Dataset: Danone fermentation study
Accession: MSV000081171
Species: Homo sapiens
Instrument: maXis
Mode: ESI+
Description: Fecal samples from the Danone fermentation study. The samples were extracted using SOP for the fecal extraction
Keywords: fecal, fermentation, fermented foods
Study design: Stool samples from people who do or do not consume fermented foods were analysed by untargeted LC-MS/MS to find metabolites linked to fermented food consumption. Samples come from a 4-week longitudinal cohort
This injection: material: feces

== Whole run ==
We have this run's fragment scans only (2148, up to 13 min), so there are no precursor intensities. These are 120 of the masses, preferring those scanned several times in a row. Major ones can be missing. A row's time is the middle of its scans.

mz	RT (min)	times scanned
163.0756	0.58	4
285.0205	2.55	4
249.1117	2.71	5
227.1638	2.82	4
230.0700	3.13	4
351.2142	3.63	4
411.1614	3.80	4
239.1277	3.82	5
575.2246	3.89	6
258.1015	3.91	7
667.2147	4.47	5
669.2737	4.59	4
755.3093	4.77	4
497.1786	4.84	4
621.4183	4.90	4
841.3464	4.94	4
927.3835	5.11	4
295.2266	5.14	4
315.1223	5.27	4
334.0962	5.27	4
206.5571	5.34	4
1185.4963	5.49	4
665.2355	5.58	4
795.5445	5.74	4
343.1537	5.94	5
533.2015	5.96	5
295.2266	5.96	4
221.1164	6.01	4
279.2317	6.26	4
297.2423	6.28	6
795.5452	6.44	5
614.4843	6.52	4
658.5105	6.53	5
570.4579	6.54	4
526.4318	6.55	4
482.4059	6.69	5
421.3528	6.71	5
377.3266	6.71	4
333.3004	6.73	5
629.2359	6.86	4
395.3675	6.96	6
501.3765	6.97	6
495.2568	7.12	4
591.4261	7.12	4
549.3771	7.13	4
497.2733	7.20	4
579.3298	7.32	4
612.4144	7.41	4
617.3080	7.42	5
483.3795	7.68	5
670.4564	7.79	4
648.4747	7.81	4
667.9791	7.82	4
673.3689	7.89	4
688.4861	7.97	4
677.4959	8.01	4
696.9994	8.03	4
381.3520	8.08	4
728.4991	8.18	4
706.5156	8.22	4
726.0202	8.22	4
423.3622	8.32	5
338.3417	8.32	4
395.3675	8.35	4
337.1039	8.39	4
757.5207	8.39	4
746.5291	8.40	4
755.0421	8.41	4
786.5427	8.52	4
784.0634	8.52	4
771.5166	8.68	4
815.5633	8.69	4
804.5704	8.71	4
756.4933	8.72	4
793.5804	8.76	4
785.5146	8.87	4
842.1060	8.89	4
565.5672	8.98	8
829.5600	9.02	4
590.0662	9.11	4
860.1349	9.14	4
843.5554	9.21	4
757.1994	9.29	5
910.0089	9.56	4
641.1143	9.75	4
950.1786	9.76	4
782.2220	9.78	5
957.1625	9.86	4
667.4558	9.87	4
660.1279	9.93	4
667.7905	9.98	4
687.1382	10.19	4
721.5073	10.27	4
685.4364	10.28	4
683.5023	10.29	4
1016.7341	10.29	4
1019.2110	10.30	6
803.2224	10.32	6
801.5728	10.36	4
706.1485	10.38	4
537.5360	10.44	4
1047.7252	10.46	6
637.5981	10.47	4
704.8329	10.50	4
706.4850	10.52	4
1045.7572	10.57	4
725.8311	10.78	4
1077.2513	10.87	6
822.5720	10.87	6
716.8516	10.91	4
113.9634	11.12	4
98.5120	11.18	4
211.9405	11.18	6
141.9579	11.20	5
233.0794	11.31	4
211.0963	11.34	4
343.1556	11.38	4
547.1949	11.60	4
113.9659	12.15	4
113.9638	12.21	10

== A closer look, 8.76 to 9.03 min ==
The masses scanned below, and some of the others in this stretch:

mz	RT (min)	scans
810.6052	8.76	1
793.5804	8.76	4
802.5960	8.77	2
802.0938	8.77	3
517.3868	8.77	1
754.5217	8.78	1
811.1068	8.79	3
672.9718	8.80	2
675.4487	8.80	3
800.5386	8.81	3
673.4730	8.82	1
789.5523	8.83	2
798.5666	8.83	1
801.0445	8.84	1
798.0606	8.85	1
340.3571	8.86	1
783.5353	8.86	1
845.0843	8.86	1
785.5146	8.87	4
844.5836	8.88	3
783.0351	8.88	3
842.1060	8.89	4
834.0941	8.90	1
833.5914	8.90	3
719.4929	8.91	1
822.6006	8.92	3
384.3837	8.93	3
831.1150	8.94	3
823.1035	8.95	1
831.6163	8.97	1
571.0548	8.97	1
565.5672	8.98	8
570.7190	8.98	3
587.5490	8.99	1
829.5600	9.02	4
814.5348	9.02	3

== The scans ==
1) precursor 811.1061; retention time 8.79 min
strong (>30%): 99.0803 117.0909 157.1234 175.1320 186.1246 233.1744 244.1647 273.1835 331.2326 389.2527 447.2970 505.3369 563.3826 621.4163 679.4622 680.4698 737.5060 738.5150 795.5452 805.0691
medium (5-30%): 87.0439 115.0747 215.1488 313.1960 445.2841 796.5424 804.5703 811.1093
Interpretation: Small ions: 117.0909 C6H13O2+, 87.0439 C4H7O2+.

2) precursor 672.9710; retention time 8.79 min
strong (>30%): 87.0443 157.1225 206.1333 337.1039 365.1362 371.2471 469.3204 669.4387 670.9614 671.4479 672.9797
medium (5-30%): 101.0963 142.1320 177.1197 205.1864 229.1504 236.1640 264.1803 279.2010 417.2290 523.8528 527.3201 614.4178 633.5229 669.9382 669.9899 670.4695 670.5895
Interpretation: Small ions: 157.1225 C9H17O2+, 101.0963 C6H13O+, 87.0443 C4H7O2+.

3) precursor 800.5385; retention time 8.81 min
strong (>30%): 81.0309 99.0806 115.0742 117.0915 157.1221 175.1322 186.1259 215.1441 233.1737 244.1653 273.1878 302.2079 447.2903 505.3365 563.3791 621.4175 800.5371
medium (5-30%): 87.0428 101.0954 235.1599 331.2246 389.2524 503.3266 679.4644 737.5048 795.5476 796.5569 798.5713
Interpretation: Tentative composition C43H79NO10P+. This scan alone may not settle the call.
Peaks: 99.0806 C6H11O+ | 101.0954 C6H13O+ | 115.0742 C6H11O2+ | 117.0915 C6H13O2+ | 157.1221 C9H17O2+ | 175.1322 C9H19O3+ | 233.1737 C12H25O4+ | 331.2246 C21H31O3+ | 389.2524 C20H37O7+ | 447.2903 C26H42NO3P+• | 621.4175 C35H60NO6P+• | 800.5371 C43H79NO10P+ (precursor)

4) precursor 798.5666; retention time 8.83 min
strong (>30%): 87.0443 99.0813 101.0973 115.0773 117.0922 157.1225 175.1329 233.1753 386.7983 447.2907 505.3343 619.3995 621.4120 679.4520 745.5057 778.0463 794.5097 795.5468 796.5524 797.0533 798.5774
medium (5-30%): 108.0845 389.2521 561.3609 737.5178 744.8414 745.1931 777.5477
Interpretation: Small ions: 157.1225 C9H17O2+, 87.0443 C4H7O2+.

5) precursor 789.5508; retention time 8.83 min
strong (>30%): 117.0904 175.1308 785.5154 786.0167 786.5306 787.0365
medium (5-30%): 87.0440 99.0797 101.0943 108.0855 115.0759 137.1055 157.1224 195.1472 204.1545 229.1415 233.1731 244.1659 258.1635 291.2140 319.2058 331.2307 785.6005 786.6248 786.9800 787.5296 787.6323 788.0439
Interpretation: Small ions: 157.1224 C9H17O2+, 115.0759 C6H11O2+, 87.0440 C4H7O2+.

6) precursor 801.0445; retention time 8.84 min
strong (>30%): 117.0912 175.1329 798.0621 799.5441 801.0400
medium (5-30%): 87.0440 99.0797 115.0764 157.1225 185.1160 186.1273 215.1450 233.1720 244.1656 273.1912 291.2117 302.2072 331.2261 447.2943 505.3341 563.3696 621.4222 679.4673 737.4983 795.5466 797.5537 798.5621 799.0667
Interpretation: Small ions: 157.1225 C9H17O2+, 117.0912 C6H13O2+, 87.0440 C4H7O2+.

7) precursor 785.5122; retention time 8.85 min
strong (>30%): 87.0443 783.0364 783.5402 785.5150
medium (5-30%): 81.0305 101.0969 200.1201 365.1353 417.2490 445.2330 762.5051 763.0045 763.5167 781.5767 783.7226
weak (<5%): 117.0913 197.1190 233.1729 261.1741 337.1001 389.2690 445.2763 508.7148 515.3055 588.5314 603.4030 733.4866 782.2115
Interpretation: Small ions: 117.0913 C6H13O2+, 87.0443 C4H7O2+.

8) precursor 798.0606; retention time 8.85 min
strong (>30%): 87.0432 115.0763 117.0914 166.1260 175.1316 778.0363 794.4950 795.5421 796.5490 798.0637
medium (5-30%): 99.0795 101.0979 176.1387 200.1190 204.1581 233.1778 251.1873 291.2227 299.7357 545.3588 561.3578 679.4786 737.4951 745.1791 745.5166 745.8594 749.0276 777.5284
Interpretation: Small ions: 117.0914 C6H13O2+, 87.0432 C4H7O2+.

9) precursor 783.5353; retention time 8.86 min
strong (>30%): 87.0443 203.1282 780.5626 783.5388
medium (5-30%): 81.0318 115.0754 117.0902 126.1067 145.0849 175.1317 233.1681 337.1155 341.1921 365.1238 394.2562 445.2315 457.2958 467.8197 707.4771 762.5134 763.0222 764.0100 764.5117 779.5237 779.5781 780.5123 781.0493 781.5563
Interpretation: Small ions: 115.0754 C6H11O2+, 87.0443 C4H7O2+.

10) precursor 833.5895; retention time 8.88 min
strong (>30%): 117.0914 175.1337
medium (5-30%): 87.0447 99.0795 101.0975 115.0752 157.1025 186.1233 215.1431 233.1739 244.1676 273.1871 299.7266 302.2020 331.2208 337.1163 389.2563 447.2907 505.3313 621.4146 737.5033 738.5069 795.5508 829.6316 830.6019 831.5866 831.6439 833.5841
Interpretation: Small ions: 117.0914 C6H13O2+, 87.0447 C4H7O2+.

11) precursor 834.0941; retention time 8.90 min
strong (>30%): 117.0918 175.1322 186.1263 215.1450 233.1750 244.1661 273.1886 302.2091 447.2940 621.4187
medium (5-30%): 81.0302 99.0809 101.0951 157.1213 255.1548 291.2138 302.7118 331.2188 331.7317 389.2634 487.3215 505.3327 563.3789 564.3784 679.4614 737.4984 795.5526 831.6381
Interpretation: Small ions: 99.0809 C6H11O+.

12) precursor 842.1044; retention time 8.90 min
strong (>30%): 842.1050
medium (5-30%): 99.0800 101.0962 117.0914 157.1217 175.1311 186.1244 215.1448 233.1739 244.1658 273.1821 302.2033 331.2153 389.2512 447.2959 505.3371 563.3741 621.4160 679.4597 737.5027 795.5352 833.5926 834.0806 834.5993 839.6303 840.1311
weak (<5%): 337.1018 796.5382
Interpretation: Small ions: 117.0914 C6H13O2+, 101.0962 C6H13O+.

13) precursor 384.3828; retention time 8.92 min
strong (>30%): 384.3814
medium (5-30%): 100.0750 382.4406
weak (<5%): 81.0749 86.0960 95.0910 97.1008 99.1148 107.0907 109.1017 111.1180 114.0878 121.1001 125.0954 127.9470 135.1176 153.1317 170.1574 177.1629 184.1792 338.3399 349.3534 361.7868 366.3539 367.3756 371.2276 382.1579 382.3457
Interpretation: Tentative composition C24H50NO2+.

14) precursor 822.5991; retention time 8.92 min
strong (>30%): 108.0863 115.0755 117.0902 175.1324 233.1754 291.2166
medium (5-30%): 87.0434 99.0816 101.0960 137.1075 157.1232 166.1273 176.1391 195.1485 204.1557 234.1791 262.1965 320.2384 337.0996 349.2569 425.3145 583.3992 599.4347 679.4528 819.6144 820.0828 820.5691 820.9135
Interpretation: Small ions: 137.1075 C8H13N2+, 115.0755 C6H11O2+, 87.0434 C4H7O2+.

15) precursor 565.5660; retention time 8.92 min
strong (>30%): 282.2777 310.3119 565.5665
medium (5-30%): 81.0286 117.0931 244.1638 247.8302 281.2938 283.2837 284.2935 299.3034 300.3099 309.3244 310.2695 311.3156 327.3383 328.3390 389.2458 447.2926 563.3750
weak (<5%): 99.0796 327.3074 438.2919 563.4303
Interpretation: Composition C36H73N2O2+; not identified further. This scan alone may not settle the call.

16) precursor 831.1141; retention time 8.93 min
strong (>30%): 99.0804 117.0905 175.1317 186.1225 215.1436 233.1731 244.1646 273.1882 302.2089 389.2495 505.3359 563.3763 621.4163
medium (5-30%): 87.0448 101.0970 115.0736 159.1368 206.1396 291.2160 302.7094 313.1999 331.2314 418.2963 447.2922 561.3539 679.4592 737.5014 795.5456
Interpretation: Small ions: 99.0804 C6H11O+, 87.0448 C4H7O2+.

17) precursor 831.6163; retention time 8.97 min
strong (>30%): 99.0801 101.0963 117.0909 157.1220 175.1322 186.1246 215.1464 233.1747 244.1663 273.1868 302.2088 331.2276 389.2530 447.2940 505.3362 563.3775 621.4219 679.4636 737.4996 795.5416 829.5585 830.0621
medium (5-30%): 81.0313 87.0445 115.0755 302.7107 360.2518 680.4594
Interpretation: Small ions: 115.0755 C6H11O2+, 101.0963 C6H13O+, 87.0445 C4H7O2+.

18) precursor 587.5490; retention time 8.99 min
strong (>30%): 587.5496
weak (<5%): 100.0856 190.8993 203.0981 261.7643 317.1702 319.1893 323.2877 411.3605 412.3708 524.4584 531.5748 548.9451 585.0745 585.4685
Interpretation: Composition C36H72N2NaO2+; not identified further. This ion alone may not settle the call.

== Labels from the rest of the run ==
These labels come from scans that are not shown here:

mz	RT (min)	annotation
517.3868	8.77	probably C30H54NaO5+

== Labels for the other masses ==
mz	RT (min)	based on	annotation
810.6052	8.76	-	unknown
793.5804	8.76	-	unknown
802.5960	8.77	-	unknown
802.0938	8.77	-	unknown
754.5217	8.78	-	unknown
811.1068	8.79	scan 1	unknown
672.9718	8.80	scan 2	unknown
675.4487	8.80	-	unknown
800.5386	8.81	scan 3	tentatively C43H79NO10P+
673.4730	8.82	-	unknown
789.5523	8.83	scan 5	unknown
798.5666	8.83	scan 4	unknown
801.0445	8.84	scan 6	unknown
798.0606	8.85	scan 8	unknown
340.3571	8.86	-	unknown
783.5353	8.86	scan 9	unknown
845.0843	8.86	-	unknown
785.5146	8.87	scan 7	unknown
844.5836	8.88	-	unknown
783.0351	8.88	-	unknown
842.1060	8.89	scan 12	unknown
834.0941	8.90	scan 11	unknown
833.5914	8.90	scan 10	unknown
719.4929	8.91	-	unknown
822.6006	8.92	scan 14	unknown
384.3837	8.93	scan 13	tentatively C24H50NO2+
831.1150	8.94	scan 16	unknown
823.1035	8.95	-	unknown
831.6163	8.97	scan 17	unknown
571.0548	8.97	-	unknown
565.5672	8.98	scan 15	probably C36H73N2O2+
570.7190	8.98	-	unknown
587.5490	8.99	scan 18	probably C36H72N2NaO2+
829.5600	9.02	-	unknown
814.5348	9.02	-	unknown